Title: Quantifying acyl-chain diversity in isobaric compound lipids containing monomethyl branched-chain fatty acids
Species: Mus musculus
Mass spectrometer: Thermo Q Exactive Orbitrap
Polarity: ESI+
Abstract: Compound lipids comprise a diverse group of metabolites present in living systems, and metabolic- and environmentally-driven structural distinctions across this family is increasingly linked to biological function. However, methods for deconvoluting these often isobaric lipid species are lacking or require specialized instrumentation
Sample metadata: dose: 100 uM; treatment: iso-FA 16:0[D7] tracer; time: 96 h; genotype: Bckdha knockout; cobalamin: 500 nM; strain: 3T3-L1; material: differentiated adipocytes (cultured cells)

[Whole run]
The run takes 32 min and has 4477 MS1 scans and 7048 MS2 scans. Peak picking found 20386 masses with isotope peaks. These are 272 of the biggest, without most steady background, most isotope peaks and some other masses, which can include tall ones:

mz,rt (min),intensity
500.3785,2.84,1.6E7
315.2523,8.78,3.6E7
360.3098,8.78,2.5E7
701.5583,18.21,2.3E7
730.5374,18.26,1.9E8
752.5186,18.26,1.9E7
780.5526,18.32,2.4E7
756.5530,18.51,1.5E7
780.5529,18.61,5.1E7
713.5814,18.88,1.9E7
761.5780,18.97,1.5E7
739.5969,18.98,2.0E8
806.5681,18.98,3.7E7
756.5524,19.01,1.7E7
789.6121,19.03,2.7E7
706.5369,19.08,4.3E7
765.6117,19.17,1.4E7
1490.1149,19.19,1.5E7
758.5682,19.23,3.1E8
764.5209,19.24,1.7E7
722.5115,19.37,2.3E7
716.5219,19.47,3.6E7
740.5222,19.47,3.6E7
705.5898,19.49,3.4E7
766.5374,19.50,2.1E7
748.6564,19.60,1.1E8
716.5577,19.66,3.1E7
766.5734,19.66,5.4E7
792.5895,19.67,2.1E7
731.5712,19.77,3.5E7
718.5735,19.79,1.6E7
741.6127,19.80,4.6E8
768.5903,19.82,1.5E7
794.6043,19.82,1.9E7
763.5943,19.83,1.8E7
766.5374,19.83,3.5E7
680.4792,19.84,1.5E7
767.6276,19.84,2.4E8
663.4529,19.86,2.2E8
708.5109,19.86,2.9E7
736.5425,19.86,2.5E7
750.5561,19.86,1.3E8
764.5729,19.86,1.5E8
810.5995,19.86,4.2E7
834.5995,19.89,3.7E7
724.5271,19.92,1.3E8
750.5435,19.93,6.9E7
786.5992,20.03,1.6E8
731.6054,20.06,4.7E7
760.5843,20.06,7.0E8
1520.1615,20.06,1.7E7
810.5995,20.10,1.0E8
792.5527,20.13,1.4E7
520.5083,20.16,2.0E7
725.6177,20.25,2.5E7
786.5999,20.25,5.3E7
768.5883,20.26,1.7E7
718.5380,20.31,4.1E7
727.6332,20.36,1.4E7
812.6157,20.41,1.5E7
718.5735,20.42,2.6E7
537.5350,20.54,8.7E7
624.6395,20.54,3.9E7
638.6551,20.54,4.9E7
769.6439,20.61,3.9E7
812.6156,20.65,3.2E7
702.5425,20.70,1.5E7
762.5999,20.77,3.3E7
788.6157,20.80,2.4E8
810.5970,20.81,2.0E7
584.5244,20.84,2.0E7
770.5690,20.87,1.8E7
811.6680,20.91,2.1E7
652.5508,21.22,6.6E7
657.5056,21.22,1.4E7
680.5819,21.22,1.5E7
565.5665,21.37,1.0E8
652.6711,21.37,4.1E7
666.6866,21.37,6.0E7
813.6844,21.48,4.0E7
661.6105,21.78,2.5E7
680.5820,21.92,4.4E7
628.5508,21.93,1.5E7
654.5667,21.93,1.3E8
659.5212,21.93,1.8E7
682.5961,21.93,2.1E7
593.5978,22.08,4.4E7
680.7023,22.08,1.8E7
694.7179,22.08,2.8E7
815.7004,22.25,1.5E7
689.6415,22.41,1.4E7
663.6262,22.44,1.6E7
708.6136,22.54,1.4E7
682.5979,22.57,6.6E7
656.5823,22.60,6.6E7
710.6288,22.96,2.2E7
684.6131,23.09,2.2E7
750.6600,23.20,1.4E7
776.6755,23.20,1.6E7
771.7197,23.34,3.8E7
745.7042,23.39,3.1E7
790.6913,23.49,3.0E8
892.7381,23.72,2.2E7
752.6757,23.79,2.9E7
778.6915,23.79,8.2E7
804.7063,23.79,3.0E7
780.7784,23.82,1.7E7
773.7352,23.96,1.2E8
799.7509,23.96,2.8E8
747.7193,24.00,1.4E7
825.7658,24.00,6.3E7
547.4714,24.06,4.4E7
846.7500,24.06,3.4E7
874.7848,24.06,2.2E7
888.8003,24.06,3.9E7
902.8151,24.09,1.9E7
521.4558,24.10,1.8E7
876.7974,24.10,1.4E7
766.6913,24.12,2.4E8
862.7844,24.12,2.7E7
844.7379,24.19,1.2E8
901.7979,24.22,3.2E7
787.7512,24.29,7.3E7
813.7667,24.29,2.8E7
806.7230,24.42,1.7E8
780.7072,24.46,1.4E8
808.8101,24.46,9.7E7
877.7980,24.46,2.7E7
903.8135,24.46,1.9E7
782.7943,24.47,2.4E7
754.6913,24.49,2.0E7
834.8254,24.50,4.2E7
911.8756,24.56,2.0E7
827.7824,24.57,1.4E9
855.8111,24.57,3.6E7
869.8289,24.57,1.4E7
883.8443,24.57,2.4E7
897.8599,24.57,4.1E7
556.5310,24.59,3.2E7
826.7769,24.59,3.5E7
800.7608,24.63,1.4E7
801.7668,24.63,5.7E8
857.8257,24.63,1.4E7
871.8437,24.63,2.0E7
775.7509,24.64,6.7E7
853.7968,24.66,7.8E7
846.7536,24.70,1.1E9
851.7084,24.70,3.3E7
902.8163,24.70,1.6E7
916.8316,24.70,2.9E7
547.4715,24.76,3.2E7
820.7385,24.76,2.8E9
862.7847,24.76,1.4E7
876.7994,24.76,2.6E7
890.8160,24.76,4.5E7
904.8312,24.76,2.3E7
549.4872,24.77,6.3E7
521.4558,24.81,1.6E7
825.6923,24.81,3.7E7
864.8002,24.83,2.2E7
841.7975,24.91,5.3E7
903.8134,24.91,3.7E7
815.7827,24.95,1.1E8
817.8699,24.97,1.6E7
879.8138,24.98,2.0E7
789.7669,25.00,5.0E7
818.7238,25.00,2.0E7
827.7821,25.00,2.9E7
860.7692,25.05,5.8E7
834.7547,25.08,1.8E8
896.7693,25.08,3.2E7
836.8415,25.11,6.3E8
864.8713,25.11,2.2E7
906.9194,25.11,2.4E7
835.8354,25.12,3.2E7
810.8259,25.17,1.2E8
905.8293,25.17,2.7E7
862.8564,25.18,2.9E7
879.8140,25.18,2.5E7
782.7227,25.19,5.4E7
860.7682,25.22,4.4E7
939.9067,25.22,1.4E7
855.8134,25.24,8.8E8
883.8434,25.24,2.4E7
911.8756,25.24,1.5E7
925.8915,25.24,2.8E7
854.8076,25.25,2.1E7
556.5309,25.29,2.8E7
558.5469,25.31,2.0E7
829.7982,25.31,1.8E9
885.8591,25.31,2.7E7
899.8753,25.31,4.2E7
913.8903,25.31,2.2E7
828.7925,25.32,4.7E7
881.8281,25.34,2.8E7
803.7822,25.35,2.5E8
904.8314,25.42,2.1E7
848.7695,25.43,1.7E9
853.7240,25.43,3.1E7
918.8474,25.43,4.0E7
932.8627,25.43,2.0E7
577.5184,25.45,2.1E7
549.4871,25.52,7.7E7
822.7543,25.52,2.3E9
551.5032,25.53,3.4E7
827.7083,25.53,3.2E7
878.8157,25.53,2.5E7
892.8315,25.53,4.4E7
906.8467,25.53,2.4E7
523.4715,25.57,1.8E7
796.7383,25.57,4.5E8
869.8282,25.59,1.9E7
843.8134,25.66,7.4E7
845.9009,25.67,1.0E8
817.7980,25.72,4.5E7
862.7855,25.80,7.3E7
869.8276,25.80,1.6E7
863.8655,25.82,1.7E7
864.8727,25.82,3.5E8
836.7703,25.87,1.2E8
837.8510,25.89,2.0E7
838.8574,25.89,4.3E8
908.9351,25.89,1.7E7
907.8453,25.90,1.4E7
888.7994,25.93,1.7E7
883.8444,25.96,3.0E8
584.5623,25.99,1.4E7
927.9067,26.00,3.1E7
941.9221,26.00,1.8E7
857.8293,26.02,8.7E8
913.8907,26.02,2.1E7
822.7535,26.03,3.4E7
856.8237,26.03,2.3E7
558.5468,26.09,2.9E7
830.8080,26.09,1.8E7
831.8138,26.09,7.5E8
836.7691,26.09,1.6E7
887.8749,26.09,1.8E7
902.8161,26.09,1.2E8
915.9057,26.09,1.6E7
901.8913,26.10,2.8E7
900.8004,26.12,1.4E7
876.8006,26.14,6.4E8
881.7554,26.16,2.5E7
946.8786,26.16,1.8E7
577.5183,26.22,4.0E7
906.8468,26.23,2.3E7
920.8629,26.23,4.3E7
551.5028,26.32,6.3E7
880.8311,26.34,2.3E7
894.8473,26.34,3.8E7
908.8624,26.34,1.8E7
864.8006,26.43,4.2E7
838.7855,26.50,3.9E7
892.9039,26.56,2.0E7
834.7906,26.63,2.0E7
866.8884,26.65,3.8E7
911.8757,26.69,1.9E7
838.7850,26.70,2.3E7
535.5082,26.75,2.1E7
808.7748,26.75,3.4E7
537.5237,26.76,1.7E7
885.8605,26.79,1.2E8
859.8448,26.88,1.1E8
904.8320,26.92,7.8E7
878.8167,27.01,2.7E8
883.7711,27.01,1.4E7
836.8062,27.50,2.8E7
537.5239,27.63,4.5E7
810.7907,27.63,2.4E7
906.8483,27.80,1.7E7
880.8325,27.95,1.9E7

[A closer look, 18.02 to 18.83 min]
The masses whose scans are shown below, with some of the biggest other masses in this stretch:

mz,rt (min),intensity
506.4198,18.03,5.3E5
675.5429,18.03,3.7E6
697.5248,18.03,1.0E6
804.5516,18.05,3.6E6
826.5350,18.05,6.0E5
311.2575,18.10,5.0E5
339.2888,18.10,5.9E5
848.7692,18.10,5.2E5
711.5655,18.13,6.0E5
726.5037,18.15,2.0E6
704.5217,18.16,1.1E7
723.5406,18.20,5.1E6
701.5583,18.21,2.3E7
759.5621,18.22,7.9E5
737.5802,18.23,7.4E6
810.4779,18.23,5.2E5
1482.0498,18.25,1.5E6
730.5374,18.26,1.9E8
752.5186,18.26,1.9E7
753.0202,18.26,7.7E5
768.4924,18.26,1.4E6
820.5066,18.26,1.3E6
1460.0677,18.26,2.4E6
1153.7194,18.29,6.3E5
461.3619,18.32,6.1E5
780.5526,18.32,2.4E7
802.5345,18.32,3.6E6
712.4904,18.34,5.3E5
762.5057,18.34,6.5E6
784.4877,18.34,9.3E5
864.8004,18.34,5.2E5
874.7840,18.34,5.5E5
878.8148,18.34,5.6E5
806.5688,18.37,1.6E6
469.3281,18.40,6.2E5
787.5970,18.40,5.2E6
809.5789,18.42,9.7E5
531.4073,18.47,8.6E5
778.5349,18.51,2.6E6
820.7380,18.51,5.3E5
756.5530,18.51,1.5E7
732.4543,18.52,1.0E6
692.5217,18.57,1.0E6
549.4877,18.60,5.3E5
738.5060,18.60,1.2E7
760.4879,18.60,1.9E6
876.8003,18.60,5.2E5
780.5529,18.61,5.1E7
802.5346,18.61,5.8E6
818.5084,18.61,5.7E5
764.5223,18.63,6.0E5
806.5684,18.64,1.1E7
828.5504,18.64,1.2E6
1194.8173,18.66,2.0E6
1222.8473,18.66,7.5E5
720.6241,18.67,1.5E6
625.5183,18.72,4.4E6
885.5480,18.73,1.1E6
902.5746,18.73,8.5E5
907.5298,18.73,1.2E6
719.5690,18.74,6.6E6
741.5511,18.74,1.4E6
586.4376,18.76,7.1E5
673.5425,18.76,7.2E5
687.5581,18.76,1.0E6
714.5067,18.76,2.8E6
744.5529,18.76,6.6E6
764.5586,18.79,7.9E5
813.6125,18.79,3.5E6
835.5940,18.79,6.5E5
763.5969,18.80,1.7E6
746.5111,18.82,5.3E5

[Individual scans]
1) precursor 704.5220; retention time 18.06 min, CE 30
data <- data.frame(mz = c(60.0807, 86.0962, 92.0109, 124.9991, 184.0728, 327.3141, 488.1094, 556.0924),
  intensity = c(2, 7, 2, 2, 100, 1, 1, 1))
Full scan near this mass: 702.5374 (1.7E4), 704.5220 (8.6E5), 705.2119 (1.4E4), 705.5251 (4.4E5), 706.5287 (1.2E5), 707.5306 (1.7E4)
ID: Lipid: PC 30:1 (C38H74NO8P, [M+H]+).
Peaks: 86.0962 = C5H12N+ | 184.0728 = C5H15NO4P+

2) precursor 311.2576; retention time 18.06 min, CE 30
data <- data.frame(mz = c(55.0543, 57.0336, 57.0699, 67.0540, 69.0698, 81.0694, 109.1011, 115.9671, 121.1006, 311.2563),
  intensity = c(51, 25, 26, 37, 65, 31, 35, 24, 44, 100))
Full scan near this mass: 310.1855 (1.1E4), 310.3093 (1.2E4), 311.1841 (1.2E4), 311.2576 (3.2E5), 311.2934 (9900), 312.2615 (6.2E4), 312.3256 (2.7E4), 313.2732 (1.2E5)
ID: Ion formula C19H35O3+; adduct and structure open. May be an in-source fragment. Estimated probability 1.00.
Peaks: 55.0543 = C4H7+ | 57.0336 = C3H5O+ | 57.0699 = C4H9+ | 67.0540 = C5H7+ | 69.0698 = C5H9+ | 81.0694 = C6H9+ | 109.1011 = C8H13+ | 121.1006 = C9H13+ | 311.2563 = C19H35O3+ precursor

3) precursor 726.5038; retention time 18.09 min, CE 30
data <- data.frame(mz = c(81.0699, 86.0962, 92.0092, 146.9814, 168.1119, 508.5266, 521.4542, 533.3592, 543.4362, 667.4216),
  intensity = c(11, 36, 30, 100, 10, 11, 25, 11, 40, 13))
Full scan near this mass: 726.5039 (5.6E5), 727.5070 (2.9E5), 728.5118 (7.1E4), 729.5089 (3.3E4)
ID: Elutes with scan 1, and the two masses fit one molecule, C38H74NO8P, as [M+H]+ there and [M+Na]+ here. [M+Na]+ of PC 30:1, C38H74NO8P. Estimated probability 0.94.
Peaks: 81.0699 = C6H9+ | 86.0962 = C5H12N+ | 146.9814 = C2H5NaO4P+ | 533.3592 = C28H54O7P+ | 543.4362 = C33H60NaO4+

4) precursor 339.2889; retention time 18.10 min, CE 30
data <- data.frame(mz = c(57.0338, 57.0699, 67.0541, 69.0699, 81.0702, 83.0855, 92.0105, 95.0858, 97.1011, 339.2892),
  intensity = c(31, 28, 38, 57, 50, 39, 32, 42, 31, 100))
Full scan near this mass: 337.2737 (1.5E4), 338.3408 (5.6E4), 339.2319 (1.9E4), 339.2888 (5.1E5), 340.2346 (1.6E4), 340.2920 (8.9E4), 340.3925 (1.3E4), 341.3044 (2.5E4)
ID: Ion formula C21H39O3+; adduct and structure open. Estimated probability 1.00. Class: Glycerolipids. May be an in-source fragment.
Peaks: 57.0338 = C3H5O+ | 57.0699 = C4H9+ | 67.0541 = C5H7+ | 69.0699 = C5H9+ | 81.0702 = C6H9+ | 83.0855 = C6H11+ | 95.0858 = C7H11+ | 97.1011 = C7H13+ | 339.2892 = C21H39O3+ precursor

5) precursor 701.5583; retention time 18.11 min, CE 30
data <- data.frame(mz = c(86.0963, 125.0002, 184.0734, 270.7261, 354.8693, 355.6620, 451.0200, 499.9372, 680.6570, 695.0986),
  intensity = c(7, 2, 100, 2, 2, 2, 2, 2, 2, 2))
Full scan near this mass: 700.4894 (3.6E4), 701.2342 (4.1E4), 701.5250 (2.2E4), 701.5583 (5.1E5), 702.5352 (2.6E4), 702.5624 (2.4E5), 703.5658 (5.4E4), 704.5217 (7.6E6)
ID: Level 3: SM 34:2;O2 | C39H77N2O6P | [M+H]+.
Peaks: 86.0963 = C5H12N+ | 184.0734 = C5H15NO4P+

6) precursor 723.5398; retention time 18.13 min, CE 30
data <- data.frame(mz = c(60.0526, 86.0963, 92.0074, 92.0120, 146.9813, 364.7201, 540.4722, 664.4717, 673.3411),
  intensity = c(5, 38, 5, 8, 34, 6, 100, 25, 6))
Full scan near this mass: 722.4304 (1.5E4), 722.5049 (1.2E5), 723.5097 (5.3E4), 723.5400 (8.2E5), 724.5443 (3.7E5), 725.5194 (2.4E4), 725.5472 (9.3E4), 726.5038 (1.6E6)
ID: Comes out with scan 5, and together they fit one molecule, C39H77N2O6P, as [M+H]+ there and [M+Na]+ here. [M+Na]+ of SM 34:2;O2, C39H77N2O6P. Estimated probability 0.98.
Peaks: 86.0963 = C5H12N+ | 146.9813 = C2H5NaO4P+ | 540.4722 = C34H63NNaO2+

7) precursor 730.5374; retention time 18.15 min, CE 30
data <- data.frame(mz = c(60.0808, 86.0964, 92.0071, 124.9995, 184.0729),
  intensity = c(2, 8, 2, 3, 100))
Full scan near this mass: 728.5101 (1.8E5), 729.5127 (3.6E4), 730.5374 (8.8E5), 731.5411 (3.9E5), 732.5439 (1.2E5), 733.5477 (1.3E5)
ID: PC 32:2, C40H76NO8P, [M+H]+; phosphatidylcholine by its class-specific fragments.
Peaks: 86.0964 = C5H12N+ | 184.0729 = C5H15NO4P+

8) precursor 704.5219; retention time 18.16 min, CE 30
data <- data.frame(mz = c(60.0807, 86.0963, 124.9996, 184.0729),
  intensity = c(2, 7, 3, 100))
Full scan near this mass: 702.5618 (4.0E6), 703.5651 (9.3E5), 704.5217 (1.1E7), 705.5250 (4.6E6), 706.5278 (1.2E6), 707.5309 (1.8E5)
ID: [M+H]+ of PC 30:1, C38H74NO8P. Estimated probability 0.99.
Peaks: 86.0963 = C5H12N+ | 184.0729 = C5H15NO4P+

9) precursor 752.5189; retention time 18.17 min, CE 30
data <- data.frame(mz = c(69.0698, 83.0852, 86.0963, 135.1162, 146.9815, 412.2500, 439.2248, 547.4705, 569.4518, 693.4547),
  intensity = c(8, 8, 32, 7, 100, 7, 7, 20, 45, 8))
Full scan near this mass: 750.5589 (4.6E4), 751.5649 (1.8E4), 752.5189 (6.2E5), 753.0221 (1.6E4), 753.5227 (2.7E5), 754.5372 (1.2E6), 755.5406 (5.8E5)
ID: Elutes with scan 7, and together they fit one molecule, C40H76NO8P, as [M+H]+ there and [M+Na]+ here. That would make the ion C40H76NNaO8P+.
Peaks: 69.0698 = C5H9+ | 83.0852 = C6H11+ | 86.0963 = C5H12N+ | 135.1162 = C10H15+ | 146.9815 = C2H5NaO4P+

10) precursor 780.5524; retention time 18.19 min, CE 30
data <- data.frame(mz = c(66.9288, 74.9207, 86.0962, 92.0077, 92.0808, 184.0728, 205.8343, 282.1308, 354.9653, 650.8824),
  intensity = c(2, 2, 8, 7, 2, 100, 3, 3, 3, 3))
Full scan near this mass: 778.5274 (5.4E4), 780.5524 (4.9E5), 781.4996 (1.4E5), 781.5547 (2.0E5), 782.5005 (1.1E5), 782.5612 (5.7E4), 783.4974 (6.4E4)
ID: Lipid: PC 36:5 (C44H78NO8P, [M+H]+).
Peaks: 86.0962 = C5H12N+ | 184.0728 = C5H15NO4P+

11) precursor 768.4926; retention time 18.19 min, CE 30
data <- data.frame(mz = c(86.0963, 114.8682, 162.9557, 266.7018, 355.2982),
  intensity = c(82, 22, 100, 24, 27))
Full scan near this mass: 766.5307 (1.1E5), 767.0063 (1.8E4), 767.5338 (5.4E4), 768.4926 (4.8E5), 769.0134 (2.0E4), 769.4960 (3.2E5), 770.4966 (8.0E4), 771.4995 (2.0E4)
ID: Appears at about the same time as scan 7, and the two masses fit one molecule, C40H76NO8P, as [M+H]+ there and [M+K]+ here. The ion is then C40H76KNO8P+.
Peaks: 86.0963 = C5H12N+ | 162.9557 = C2H5KO4P+ | 355.2982 = C25H39O+

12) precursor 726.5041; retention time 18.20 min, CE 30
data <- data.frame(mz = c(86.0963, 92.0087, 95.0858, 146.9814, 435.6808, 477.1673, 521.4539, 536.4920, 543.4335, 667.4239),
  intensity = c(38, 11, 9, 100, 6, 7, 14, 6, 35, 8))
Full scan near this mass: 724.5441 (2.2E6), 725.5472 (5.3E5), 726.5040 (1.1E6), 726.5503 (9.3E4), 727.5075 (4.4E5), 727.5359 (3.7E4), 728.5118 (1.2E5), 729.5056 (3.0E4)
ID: Appears at about the same time as scan 1, and together they fit one molecule, C38H74NO8P, as [M+H]+ there and [M+Na]+ here. [M+Na]+ of PC 30:1, C38H74NO8P. Estimated probability 0.95.
Peaks: 86.0963 = C5H12N+ | 95.0858 = C7H11+ | 146.9814 = C2H5NaO4P+

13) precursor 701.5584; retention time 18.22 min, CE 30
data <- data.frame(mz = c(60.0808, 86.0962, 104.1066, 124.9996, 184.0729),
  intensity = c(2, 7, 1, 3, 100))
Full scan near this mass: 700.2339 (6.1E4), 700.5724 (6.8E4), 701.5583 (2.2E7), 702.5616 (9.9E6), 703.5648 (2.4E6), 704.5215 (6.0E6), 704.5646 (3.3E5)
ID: Level 3: SM 34:2;O2 | C39H77N2O6P | [M+H]+.
Peaks: 86.0962 = C5H12N+ | 184.0729 = C5H15NO4P+

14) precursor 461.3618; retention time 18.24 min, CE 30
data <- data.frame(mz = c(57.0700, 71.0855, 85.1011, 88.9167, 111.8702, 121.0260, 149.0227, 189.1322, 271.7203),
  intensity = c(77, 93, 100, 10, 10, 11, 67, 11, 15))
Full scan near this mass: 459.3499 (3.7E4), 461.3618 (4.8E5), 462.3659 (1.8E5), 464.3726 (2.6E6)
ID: Ion formula C29H49O4+; adduct and structure open. Estimated probability 1.00. Class: Benzene and substituted derivatives. May be an in-source fragment.
Peaks: 57.0700 = C4H9+ | 71.0855 = C5H11+ | 85.1011 = C6H13+ | 149.0227 = C8H5O3+

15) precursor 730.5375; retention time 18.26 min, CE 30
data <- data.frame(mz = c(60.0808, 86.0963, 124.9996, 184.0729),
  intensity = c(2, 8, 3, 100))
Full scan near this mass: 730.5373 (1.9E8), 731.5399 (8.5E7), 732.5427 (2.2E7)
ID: Ion formula C40H77NO8P+; adduct and structure open. Estimated probability 1.00. Class: Glycerophospholipids.
Peaks: 86.0963 = C5H12N+ | 184.0729 = C5H15NO4P+

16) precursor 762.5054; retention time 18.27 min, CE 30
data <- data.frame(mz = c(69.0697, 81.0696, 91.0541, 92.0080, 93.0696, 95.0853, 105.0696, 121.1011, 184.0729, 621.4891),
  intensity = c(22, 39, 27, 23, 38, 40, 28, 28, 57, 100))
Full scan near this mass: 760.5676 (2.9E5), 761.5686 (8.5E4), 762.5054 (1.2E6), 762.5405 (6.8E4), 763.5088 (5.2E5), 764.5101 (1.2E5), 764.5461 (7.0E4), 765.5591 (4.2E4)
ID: Ion formula C43H73NO8P+; adduct and structure open. Estimated probability 0.96. Class: Glycerophospholipids.
Peaks: 69.0697 = C5H9+ | 81.0696 = C6H9+ | 91.0541 = C7H7+ | 93.0696 = C7H9+ | 95.0853 = C7H11+ | 105.0696 = C8H9+ | 121.1011 = C9H13+ | 184.0729 = C5H15NO4P+ | 621.4891 = C37H68NO4P+•

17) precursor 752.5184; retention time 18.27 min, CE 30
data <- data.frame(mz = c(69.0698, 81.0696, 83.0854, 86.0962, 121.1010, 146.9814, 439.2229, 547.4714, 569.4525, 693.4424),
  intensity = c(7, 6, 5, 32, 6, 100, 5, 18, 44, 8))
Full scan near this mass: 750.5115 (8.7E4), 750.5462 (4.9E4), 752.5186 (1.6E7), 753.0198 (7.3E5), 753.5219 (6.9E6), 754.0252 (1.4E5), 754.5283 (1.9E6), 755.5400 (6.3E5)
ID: Comes out with scan 7, and together they fit one molecule, C40H76NO8P, as [M+H]+ there and [M+Na]+ here. So this ion is probably C40H76NNaO8P+.
Peaks: 69.0698 = C5H9+ | 81.0696 = C6H9+ | 83.0854 = C6H11+ | 86.0962 = C5H12N+ | 121.1010 = C9H13+ | 146.9814 = C2H5NaO4P+ | 547.4714 = C35H63O4+ | 693.4424 = C37H67NaO8P+

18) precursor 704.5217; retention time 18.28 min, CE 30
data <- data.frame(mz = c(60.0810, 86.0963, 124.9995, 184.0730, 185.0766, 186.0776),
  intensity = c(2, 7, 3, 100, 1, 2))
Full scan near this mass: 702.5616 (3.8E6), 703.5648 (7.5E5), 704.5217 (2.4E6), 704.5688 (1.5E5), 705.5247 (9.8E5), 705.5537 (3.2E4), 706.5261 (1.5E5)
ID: [M+H]+ of PC 30:1, C38H74NO8P (rule-based lipid annotation).
Peaks: 86.0963 = C5H12N+ | 184.0730 = C5H15NO4P+

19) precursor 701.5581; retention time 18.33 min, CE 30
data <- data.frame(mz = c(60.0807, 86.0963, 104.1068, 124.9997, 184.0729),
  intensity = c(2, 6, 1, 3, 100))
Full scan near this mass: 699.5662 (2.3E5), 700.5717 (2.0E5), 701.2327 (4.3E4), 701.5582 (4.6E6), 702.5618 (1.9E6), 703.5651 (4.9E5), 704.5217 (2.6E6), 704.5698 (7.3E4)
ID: Level 3: SM 34:2;O2 | C39H77N2O6P | [M+H]+.
Peaks: 86.0963 = C5H12N+ | 184.0729 = C5H15NO4P+

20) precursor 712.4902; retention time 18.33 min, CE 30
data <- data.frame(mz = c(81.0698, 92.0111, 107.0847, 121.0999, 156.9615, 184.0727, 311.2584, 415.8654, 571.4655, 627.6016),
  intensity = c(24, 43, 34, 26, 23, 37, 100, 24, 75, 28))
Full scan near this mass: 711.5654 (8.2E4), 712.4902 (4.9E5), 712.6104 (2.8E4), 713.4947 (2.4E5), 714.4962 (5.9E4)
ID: Ion formula C39H71NO8P+; adduct and structure open. Estimated probability 1.00. Class: Glycerophospholipids.
Peaks: 81.0698 = C6H9+ | 107.0847 = C8H11+ | 121.0999 = C9H13+ | 184.0727 = C5H15NO4P+ | 311.2584 = C19H35O3+

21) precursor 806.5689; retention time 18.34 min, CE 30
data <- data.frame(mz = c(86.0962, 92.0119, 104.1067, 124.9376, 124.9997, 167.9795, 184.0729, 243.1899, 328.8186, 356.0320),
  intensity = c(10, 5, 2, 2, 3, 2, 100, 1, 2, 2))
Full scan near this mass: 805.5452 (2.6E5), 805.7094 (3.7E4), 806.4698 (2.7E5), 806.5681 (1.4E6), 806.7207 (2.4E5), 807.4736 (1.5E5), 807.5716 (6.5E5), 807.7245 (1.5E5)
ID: [M+H]+ of PC 38:6, C46H80NO8P (rule-based lipid annotation).
Peaks: 86.0962 = C5H12N+ | 184.0729 = C5H15NO4P+

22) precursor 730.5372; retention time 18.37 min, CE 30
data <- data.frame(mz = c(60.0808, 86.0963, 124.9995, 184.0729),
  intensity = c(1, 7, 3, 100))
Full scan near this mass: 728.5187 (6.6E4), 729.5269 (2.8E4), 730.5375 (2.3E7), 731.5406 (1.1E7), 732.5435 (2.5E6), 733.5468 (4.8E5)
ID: Ion formula C40H77NO8P+; adduct and structure open. Estimated probability 1.00. Class: Glycerophospholipids.
Peaks: 86.0963 = C5H12N+ | 184.0729 = C5H15NO4P+

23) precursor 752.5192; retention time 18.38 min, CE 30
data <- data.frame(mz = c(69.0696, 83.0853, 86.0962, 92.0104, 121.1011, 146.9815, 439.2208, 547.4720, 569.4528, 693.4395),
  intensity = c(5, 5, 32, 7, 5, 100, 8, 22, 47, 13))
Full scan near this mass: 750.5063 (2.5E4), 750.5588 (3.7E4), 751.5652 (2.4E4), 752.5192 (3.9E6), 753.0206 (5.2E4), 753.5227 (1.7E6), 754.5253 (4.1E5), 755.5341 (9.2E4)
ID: This mass peaks at the same time as that of scan 7, and together they fit one molecule, C40H76NO8P, as [M+H]+ there and [M+Na]+ here. That would make the ion C40H76NNaO8P+.
Peaks: 69.0696 = C5H9+ | 83.0853 = C6H11+ | 86.0962 = C5H12N+ | 92.0104 = C3H3NNaO+ | 121.1011 = C9H13+ | 146.9815 = C2H5NaO4P+ | 439.2208 = C21H37NaO6P+ | 547.4720 = C35H63O4+

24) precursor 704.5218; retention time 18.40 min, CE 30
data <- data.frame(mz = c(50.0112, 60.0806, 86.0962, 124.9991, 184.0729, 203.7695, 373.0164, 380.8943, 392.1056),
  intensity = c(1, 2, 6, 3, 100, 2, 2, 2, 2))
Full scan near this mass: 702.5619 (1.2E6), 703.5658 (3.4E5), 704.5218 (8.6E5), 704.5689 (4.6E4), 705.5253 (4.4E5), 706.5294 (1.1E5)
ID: PC 30:1, C38H74NO8P, [M+H]+; phosphatidylcholine by its class-specific fragments.
Peaks: 86.0962 = C5H12N+ | 184.0729 = C5H15NO4P+

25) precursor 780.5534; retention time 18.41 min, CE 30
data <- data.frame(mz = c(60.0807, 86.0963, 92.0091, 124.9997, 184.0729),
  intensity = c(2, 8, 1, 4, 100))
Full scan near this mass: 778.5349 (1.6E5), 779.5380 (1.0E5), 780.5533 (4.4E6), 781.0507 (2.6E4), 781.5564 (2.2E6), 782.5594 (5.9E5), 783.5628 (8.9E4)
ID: Fragments are those of a phosphatidylcholine. Mass fits PC 36:5, C44H78NO8P, as [M+H]+.
Peaks: 86.0963 = C5H12N+ | 124.9997 = C2H6O4P+ | 184.0729 = C5H15NO4P+

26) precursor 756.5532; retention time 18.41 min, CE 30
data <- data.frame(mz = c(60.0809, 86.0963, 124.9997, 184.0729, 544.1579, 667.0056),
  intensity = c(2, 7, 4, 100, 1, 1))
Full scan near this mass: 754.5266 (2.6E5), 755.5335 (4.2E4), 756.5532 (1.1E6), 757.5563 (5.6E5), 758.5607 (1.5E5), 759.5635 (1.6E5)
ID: Fragments are those of a phosphatidylcholine. Mass fits PC 34:3, C42H78NO8P, as [M+H]+.
Peaks: 86.0963 = C5H12N+ | 184.0729 = C5H15NO4P+

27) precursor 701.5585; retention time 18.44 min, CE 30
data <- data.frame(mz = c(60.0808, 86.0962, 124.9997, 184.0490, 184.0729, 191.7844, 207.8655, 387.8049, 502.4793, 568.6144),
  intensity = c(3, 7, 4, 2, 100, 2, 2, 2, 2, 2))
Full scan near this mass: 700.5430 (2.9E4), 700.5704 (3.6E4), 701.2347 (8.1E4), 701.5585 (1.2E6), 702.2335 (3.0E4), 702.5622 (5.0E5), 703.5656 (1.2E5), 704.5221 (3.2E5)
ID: Level 3: SM 34:2;O2 | C39H77N2O6P | [M+H]+.
Peaks: 86.0962 = C5H12N+ | 124.9997 = C2H6O4P+ | 184.0729 = C5H15NO4P+

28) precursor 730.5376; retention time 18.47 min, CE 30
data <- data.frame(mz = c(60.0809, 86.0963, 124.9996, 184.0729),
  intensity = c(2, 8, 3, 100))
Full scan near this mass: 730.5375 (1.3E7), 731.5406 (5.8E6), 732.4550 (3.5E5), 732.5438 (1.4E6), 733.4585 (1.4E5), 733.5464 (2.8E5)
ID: Ion formula C40H77NO8P+; adduct and structure open. Estimated probability 1.00. Class: Glycerophospholipids.
Peaks: 86.0963 = C5H12N+ | 184.0729 = C5H15NO4P+

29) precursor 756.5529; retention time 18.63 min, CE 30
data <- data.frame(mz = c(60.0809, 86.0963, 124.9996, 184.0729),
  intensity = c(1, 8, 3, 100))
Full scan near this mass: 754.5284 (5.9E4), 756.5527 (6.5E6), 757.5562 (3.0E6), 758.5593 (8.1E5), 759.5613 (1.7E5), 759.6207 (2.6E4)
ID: C42H79NO8P+; most likely C42H78NO8P as [M+H]+. No structure assigned. Estimated probability 0.93. Class: Glycerophospholipids.
Peaks: 86.0963 = C5H12N+ | 184.0729 = C5H15NO4P+

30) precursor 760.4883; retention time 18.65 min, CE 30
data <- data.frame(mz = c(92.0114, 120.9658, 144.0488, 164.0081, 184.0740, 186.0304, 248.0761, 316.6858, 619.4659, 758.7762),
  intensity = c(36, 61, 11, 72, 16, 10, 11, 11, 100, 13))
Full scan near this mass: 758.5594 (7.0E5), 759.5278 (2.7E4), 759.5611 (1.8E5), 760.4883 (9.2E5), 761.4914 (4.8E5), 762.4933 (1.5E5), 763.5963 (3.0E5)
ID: Ion formula C41H72NNaO8P+; adduct and structure open.

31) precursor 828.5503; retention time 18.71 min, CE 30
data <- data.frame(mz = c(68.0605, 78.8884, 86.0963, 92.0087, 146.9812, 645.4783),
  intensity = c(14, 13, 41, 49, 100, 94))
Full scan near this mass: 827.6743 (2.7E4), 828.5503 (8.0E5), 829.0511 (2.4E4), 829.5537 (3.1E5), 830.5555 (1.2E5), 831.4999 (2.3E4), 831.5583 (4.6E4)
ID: C46H80NNaO8P+; most likely C46H80NO8P as [M+Na]+. No structure assigned. Estimated probability 0.81. Class: Glycerophospholipids.
Peaks: 86.0963 = C5H12N+ | 146.9812 = C2H5NaO4P+

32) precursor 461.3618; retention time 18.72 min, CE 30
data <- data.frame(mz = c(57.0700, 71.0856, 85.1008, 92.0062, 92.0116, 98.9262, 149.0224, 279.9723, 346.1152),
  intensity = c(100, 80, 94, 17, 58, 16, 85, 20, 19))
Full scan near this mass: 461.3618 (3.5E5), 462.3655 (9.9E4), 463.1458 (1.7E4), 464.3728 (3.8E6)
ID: Tentatively CC(C)CCCCCCCCOC(=O)c1ccccc1C(=O)OCCCCCCCC(C)C or a related isomer (C29H48O4, [M+H]+). Estimated probability 0.51. Class: Benzene and substituted derivatives.
Chance of each structure for C29H48O4 [M+H]+: 0.16 CC(C)CCCCCCCCOC(=O)c1ccccc1C(=O)OCCCCCCCC(C)C | 0.08 1-O-decyl 2-O-undecyl benzene-1,2-dicarboxylate, CCCCCCCCCCCOC(=O)c1ccccc1C(=O)OCCCCCCCCCC | 0.05 CC(C)CCCCCCCCCCOC(=O)c1ccccc1C(=O)OCCCCCC(C)C | 0.04 1-O-decyl 2-O-(9-methyldecyl) benzene-1,2-dicarboxylate, CCCCCCCCCCOC(=O)c1ccccc1C(=O)OCCCCCCCCC(C)C | 0.03 2-O-(8-methylnonyl) 1-O-undecyl benzene-1,2-dicarboxylate, CCCCCCCCCCCOC(=O)c1ccccc1C(=O)OCCCCCCCC(C)C | 0.64 other
Peaks: 57.0700 = C4H9+ | 71.0856 = C5H11+ | 85.1008 = C6H13+ | 149.0224 = C8H5O3+

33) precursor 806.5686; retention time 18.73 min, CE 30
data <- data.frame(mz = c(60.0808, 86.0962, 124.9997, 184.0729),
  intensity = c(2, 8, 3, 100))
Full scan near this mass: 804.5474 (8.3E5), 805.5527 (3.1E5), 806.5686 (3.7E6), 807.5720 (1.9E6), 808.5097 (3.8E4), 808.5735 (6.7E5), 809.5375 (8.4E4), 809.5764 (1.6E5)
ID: Comes out with scan 31, and the two masses fit one molecule, C46H80NO8P, as [M+Na]+ there and [M+H]+ here. [M+H]+ of PC 38:6, C46H80NO8P. Estimated probability 0.98.
Peaks: 86.0962 = C5H12N+ | 184.0729 = C5H15NO4P+

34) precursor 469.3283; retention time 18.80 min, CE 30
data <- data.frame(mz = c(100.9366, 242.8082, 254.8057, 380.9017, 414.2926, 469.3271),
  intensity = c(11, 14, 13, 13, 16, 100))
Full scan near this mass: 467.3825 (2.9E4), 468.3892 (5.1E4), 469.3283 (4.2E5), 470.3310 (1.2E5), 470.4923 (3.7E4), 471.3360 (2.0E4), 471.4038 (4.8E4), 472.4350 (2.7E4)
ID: Tentative composition C28H46NaO4+. Another ion of the same compound would help confirm this.

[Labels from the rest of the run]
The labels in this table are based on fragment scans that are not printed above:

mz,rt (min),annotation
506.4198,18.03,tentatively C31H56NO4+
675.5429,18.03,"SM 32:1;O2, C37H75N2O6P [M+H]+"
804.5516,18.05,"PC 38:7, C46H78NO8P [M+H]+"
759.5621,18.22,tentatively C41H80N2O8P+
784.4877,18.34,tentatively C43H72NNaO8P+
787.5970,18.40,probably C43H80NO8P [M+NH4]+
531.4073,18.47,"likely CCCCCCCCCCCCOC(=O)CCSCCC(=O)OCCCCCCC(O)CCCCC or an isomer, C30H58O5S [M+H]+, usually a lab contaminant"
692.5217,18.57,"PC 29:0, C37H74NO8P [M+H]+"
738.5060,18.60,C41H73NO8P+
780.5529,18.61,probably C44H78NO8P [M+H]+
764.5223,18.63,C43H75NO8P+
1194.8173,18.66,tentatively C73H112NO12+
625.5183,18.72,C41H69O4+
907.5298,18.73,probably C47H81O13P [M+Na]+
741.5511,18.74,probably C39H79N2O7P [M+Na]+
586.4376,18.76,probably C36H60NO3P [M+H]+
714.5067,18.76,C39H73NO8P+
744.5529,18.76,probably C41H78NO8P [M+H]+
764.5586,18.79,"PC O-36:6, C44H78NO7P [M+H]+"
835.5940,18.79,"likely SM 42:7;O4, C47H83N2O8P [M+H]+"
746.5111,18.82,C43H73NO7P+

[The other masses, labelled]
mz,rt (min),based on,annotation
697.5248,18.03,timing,probably [M+Na]+ of the molecule that gives 675.5429 (SM 32:1;O2)
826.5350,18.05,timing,probably [M+Na]+ of the molecule that gives 804.5516 (PC 38:7)
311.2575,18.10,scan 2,C19H35O3+
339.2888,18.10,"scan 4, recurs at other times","C21H39O3+ (perhaps background, or a peak's tail)"
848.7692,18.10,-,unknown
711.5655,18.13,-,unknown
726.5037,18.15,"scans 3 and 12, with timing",probably [M+Na]+ of the molecule that gives 704.5217 (PC 30:1)
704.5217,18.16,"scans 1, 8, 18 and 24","PC 30:1, C38H74NO8P [M+H]+"
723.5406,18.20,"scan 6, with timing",probably [M+Na]+ of the molecule that gives 701.5583 (SM 34:2;O2)
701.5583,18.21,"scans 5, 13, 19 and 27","SM 34:2;O2, C39H77N2O6P [M+H]+"
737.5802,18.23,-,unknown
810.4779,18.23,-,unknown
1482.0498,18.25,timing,probably [2M+Na]+ of the molecule that gives 730.5374 (PC 32:2)
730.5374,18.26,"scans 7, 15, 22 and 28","PC 32:2, C40H76NO8P [M+H]+"
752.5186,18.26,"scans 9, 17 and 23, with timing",probably [M+Na]+ of the molecule that gives 730.5374 (PC 32:2)
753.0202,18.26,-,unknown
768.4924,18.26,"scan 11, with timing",probably [M+K]+ of the molecule that gives 730.5374 (PC 32:2)
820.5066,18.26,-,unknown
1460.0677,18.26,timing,probably [2M+H]+ of the molecule that gives 730.5374 (PC 32:2)
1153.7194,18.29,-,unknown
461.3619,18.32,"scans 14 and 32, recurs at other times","tentatively CC(C)CCCCCCCCOC(=O)c1ccccc1C(=O)OCCCCCCCC(C)C or an isomer, C29H48O4 [M+H]+, usually a lab contaminant (perhaps background, or a peak's tail)"
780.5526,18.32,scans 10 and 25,"PC 36:5, C44H78NO8P [M+H]+"
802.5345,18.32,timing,probably [M+Na]+ of the molecule that gives 780.5526 (PC 36:5)
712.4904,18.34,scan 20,C39H71NO8P+
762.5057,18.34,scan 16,C43H73NO8P+
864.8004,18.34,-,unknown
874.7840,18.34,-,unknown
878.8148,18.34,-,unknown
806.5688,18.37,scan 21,"PC 38:6, C46H80NO8P [M+H]+"
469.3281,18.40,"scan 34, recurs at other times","tentatively C28H46NaO4+ (perhaps background, or a peak's tail)"
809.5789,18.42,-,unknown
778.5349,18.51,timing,probably [M+Na]+ of the molecule that gives 756.5530 (PC 34:3)
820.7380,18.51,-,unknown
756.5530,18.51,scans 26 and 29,"PC 34:3, C42H78NO8P [M+H]+"
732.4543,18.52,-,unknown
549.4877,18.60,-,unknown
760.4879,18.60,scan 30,probably C41H72NNaO8P+
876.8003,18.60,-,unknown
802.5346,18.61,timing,probably [M+Na]+ of the molecule that gives 780.5529 (C44H78NO8P)
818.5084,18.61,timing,probably [M+K]+ of the molecule that gives 780.5529 (C44H78NO8P)
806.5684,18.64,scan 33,"PC 38:6, C46H80NO8P [M+H]+"
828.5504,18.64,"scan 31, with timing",probably [M+Na]+ of the molecule that gives 806.5684 (PC 38:6)
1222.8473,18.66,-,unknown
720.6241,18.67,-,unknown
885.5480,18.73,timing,probably [M+H]+ of the molecule that gives 907.5298 (C47H81O13P)
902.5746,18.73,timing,probably [M+NH4]+ of the molecule that gives 907.5298 (C47H81O13P)
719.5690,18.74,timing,probably [M+H]+ of the molecule that gives 741.5511 (C39H79N2O7P)
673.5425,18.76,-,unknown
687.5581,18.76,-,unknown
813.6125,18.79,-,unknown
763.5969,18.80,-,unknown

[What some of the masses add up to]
- At 18.03 min, 2 masses probably come from one molecule, SM 32:1;O2 (C37H75N2O6P): 675.5429 [M+H]+ and 697.5248 [M+Na]+.
- At 18.05 min, 2 masses probably come from one molecule, PC 38:7 (C46H78NO8P): 804.5516 [M+H]+ and 826.5350 [M+Na]+.
- At 18.16 min, 2 masses probably come from one molecule, PC 30:1 (C38H74NO8P): 704.5217 [M+H]+ and 726.5037 [M+Na]+.
- At 18.21 min, 2 masses probably come from one molecule, SM 34:2;O2 (C39H77N2O6P): 701.5583 [M+H]+ and 723.5406 [M+Na]+.
- At 18.26 min, 5 masses probably come from one molecule, PC 32:2 (C40H76NO8P): 730.5374 [M+H]+, 752.5186 [M+Na]+, 768.4924 [M+K]+, 1460.0677 [2M+H]+ and 1482.0498 [2M+Na]+.
- At 18.32 min, 2 masses probably come from one molecule, PC 36:5 (C44H78NO8P): 780.5526 [M+H]+ and 802.5345 [M+Na]+.
- At 18.51 min, 2 masses probably come from one molecule, PC 34:3 (C42H78NO8P): 756.5530 [M+H]+ and 778.5349 [M+Na]+.
- At 18.61 min, 3 masses probably come from one molecule, C44H78NO8P: 780.5529 [M+H]+, 802.5346 [M+Na]+ and 818.5084 [M+K]+.
- At 18.64 min, 2 masses probably come from one molecule, PC 38:6 (C46H80NO8P): 806.5684 [M+H]+ and 828.5504 [M+Na]+.
- At 18.73 min, 3 masses probably come from one molecule, C47H81O13P: 907.5298 [M+Na]+, 885.5480 [M+H]+ and 902.5746 [M+NH4]+.
- At 18.74 min, 2 masses probably come from one molecule, C39H79N2O7P: 741.5511 [M+Na]+ and 719.5690 [M+H]+.